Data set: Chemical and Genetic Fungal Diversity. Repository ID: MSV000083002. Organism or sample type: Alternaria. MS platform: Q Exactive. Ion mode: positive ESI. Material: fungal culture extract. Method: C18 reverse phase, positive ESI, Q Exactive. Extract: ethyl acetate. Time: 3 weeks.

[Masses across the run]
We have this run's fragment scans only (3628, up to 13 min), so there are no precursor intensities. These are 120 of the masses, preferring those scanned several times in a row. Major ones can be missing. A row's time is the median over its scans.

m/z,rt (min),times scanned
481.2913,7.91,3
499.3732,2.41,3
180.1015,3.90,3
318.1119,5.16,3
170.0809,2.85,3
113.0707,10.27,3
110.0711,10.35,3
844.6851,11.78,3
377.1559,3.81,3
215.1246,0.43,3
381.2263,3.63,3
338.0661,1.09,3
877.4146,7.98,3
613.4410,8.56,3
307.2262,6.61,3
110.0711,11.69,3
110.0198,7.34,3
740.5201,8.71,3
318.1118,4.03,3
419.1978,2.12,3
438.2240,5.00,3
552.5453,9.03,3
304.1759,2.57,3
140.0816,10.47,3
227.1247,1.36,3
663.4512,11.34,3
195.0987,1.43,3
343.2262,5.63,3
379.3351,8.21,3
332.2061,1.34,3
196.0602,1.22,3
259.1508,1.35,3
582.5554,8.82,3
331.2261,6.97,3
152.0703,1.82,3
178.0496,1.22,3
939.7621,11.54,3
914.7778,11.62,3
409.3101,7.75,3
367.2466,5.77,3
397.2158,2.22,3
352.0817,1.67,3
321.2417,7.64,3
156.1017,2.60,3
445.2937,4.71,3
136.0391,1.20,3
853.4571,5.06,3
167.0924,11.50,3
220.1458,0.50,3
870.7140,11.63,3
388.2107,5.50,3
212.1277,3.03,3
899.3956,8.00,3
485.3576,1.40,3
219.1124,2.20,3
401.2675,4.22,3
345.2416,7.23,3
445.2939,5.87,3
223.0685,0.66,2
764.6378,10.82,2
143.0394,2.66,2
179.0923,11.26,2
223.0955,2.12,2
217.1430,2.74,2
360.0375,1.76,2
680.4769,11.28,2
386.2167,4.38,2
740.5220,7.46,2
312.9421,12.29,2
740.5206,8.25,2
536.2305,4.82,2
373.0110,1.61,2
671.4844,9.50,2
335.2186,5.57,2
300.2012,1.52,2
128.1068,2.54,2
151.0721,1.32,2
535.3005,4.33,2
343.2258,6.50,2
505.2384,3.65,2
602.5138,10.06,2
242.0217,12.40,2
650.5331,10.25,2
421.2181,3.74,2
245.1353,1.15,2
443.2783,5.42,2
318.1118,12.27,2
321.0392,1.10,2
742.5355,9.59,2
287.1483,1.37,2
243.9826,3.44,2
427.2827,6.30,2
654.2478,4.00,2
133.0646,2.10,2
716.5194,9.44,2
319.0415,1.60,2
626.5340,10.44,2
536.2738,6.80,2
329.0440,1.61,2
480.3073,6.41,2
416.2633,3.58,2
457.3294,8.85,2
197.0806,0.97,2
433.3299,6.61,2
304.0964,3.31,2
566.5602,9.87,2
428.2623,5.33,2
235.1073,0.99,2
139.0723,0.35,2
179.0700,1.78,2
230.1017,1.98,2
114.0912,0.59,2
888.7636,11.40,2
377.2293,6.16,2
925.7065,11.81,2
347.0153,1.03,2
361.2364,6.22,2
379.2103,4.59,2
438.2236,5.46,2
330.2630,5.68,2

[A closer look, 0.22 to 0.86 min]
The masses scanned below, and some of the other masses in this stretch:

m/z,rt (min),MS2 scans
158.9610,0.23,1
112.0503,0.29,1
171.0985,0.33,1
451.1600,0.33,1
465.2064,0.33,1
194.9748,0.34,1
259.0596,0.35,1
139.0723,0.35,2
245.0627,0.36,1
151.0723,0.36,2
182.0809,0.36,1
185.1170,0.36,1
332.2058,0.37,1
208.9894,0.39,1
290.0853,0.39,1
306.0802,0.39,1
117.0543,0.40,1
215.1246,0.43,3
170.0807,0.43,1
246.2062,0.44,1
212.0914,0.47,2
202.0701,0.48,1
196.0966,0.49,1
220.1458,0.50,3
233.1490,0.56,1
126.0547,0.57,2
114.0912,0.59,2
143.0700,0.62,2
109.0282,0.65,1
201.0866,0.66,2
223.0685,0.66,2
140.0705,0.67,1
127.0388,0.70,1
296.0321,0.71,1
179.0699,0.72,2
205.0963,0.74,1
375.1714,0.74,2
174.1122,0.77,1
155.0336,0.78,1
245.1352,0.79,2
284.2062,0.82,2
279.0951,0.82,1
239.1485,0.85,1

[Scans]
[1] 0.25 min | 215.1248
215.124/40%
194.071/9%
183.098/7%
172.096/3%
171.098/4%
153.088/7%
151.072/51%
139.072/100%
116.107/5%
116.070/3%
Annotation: [M+H]+ of C7H14N6O2; best candidate, uncertain: 2-N,4-N-bis(methoxymethyl)-1,3,5-triazine-2,4,6-triamine, COCNc1nc(N)nc(NCOC)n1. Confidence 0.66.
Ranked candidates for C7H14N6O2 [M+H]+:
  2-N,4-N-bis(methoxymethyl)-1,3,5-triazine-2,4,6-triamine, COCNc1nc(N)nc(NCOC)n1 (66%)
  2-N,2-N-bis(methoxymethyl)-1,3,5-triazine-2,4,6-triamine, COCN(COC)c1nc(N)nc(N)n1 (10%)
  not listed (24%)
Peak assignments:
  183.098: C6H11N6O+ (CH4O lost)
  215.124: precursor

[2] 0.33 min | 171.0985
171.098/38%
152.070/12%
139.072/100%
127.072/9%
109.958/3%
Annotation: [M+H]+ of C5H10N6O, probably 2-N-(methoxymethyl)-1,3,5-triazine-2,4,6-triamine, COCNc1nc(N)nc(N)n1. Confidence 0.73. Likely class: Triazines.
Ranked candidates for C5H10N6O [M+H]+:
  2-N-(methoxymethyl)-1,3,5-triazine-2,4,6-triamine, COCNc1nc(N)nc(N)n1 (73%)
  not listed (27%)

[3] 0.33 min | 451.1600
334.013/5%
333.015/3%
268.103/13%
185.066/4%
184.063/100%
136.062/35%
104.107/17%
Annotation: Low-mass fragments fit 136.062 C5H6N5+, 104.107 C5H14NO+. Possible markers: 136.062 (protonated adenine), 104.107 (choline). Formula: undetermined. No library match.

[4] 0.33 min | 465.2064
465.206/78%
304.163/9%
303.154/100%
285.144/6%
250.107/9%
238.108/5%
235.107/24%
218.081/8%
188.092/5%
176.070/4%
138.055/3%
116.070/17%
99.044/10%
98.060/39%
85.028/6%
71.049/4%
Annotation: Tentatively COC1=C(NC(CCC(N)=O)COC2OC(CO)C(O)C(O)C2O)CC(O)(CO)CC1=O or a related isomer (C19H32N2O11, [M+H]+). Confidence 0.52.
Ranked candidates for C19H32N2O11 [M+H]+:
  COC1=C(NC(CCC(N)=O)COC2OC(CO)C(O)C(O)C2O)CC(O)(CO)CC1=O (26%)
  COC1=C(NC(CCC(N)=O)COC2C(CO)OC(O)C(O)C2O)CC(O)(CO)CC1=O (13%)
  not listed (61%)
Peak assignments:
  85.028: C4H5O2+
  98.060: C5H8NO+
  99.044: C5H7O2+
  116.070: C5H10NO2+
  176.070: C10H10NO2+
  188.092: C8H14NO4+
  218.081: C12H12NO3+
  235.107: C12H15N2O3+
  238.108: C12H16NO4+
  250.107: C13H16NO4+
  285.144: C13H21N2O5+
  303.154: C13H23N2O6+
  465.206: precursor

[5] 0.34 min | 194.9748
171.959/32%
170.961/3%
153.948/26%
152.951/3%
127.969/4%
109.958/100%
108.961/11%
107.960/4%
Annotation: Likely inorganic or metal-containing ion. Confidence 0.80.

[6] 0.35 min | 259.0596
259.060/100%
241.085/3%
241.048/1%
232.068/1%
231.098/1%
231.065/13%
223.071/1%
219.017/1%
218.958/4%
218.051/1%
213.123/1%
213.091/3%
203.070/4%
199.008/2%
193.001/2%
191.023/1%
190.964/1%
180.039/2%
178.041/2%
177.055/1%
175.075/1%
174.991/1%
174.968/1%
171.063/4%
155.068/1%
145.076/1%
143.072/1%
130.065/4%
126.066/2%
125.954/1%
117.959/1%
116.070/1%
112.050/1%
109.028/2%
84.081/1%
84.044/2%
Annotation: Neutral losses: CO to 231.065. Low-mass fragments fit 126.066 C5H8N3O+, 116.070 C5H10NO2+, 112.050 C4H6N3O+, 109.028 C6H5O2+, 84.081 C5H10N+, 84.044 C4H6NO+. Possible markers: 84.044 (glutamate or glutamine fragment). Formula: undetermined. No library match.

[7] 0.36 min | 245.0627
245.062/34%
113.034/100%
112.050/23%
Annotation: Best ion formula, uncertain: C8H14NaO7+. Another ion of the same compound would help confirm this. Some main peaks are unassigned, so the spectrum may be mixed.

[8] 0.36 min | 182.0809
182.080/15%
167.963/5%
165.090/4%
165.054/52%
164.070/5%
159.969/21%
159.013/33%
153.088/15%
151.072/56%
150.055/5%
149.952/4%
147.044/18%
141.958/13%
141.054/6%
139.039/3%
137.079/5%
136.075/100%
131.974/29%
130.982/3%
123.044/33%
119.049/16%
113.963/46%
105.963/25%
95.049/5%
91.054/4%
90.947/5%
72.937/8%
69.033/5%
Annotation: [M+H]+ of C9H11NO3; best candidate, uncertain: Tyrosine, NC(Cc1ccc(O)cc1)C(=O)O. Some main peaks are unassigned, so the spectrum may be mixed.

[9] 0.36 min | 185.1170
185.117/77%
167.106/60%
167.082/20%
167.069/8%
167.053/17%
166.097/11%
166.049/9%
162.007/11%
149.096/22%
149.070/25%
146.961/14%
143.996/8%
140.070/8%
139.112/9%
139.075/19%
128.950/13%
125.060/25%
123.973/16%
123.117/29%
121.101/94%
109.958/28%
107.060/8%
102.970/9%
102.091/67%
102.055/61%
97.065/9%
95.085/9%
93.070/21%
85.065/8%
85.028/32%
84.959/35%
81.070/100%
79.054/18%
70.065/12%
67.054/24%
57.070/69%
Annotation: Neutral losses: H2O to 167.106, 2 H2O to 149.096, C2H6O to 139.075. Low-mass fragments fit 139.112 C9H15O+, 139.075 C8H11O2+, 125.060 C7H9O2+, 123.117 C9H15+, 97.065 C6H9O+, 95.085 C7H11+, 93.070 C7H9+, 85.065 C5H9O+, 85.028 C4H5O2+, 81.070 C6H9+, 79.054 C6H7+, 67.054 C5H7+, 57.070 C4H9+. Formula: undetermined. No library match.

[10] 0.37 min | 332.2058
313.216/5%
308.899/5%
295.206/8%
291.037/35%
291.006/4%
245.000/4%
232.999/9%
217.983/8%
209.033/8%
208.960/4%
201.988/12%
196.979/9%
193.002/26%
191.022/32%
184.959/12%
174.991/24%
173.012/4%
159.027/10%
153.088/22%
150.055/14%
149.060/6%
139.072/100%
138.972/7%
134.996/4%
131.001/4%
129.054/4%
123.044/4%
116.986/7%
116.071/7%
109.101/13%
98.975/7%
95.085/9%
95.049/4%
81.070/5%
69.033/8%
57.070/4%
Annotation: Best ion formula, uncertain: C16H30NO6+. A better scan would help confirm this. Some main peaks are unassigned, so the spectrum may be mixed.

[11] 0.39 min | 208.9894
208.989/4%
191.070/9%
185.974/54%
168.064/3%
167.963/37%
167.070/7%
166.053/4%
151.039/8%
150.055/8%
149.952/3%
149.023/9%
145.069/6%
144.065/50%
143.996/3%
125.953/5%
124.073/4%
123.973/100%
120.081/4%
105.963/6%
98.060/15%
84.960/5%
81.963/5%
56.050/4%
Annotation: Reads as calcium adduct ion (CaC3H9N2O4S+). Confidence 0.58.

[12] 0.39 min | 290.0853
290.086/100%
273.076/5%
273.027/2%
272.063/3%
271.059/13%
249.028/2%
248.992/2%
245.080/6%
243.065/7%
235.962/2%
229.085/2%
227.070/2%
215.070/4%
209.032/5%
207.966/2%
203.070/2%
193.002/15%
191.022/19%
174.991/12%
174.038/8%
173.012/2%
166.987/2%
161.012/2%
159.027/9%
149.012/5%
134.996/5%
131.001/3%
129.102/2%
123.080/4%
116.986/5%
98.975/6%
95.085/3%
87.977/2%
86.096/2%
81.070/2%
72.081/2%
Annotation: Likely metal adduct ion. Confidence 0.65.

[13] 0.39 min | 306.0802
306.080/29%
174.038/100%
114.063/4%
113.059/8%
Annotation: Likely Guanosine, Nc1nc2c(ncn2C2OC(CO)C(O)C2O)c(=O)[nH]1 or a close isomer (C10H13N5O5, [M+Na]+). Confidence 0.75.
Ranked candidates for C10H13N5O5 [M+Na]+:
  Guanosine, Nc1nc2c(ncn2C2OC(CO)C(O)C2O)c(=O)[nH]1 (38%)
  not listed (62%)
Peak assignments:
  113.059: C6H9O2+
  174.038: C5H5N5NaO+
  306.080: precursor

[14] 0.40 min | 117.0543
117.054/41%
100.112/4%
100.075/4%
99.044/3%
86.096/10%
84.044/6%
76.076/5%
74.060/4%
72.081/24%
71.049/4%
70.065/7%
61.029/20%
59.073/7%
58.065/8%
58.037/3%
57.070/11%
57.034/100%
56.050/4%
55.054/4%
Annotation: Neutral losses: C2H4O2 to 57.034. Low-mass fragments fit 61.029 C2H5O2+, 57.070 C4H9+, 57.034 C3H5O+. Formula: undetermined. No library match.

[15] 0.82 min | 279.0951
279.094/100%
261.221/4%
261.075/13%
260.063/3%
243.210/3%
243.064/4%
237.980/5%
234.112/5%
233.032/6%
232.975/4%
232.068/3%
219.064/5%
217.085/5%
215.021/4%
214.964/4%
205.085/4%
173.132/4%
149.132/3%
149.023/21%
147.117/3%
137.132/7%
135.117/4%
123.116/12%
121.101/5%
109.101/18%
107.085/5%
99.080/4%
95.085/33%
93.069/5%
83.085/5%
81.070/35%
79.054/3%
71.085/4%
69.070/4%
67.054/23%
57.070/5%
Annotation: Ion formula C11H16N2NaO5+; adduct and structure open. Another ion of the same compound would help confirm this. Confidence 0.94.
Peak assignments:
  57.070: C4H9+
  67.054: C5H7+
  69.070: C5H9+
  71.085: C5H11+
  79.054: C6H7+
  81.070: C6H9+
  83.085: C6H11+
  93.069: C7H9+
  95.085: C7H11+
  99.080: C6H11O+
  107.085: C8H11+
  109.101: C8H13+
  123.116: C9H15+
  135.117: C10H15+
  147.117: C11H15+
  149.023: C8H5O3+
  279.094: precursor

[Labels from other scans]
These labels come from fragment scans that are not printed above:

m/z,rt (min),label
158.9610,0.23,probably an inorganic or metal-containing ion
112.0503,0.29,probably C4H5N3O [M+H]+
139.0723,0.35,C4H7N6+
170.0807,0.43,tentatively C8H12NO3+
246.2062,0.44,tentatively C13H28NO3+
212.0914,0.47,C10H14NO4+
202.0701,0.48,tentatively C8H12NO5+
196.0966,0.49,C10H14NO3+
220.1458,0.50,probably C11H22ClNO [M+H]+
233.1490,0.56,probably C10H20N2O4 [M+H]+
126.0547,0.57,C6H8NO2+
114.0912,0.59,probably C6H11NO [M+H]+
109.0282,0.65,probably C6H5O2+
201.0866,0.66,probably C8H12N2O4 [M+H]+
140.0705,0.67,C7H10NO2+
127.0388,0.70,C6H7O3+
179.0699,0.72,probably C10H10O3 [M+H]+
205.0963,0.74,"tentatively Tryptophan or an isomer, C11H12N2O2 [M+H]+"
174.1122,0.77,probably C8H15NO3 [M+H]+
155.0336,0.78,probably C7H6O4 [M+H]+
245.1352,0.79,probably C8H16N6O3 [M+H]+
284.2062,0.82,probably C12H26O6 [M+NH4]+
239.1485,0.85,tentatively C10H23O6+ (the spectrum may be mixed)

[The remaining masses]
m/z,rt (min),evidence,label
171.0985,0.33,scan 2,"likely 2-N-(methoxymethyl)-1,3,5-triazine-2,4,6-triamine, C5H10N6O [M+H]+"
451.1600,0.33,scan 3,unknown
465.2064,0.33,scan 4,"tentatively COC1=C(NC(CCC(N)=O)COC2OC(CO)C(O)C(O)C2O)CC(O)(CO)CC1=O or an isomer, C19H32N2O11 [M+H]+"
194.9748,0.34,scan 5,probably an inorganic or metal-containing ion
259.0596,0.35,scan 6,unknown
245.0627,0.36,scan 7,tentatively C8H14NaO7+ (the spectrum may be mixed)
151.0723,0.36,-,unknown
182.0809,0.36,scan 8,"tentatively Tyrosine, C9H11NO3 [M+H]+ (the spectrum may be mixed)"
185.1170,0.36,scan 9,unknown
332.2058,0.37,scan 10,tentatively C16H30NO6+ (the spectrum may be mixed)
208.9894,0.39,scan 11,probably a calcium adduct ion
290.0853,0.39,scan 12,probably a metal adduct ion
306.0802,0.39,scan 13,"likely Guanosine or an isomer, C10H13N5O5 [M+Na]+"
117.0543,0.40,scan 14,unknown
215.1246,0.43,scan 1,"tentatively 2-N,4-N-bis(methoxymethyl)-1,3,5-triazine-2,4,6-triamine, C7H14N6O2 [M+H]+, usually a lab contaminant"
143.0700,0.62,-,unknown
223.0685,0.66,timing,probably [M+Na]+ of the molecule that gives 201.0866 (C8H12N2O4)
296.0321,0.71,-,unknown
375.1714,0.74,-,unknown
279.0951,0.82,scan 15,probably C11H16N2NaO5+

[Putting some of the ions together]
- At 0.66 min, 2 masses probably come from one molecule, C8H12N2O4: 201.0866 [M+H]+ and 223.0685 [M+Na]+.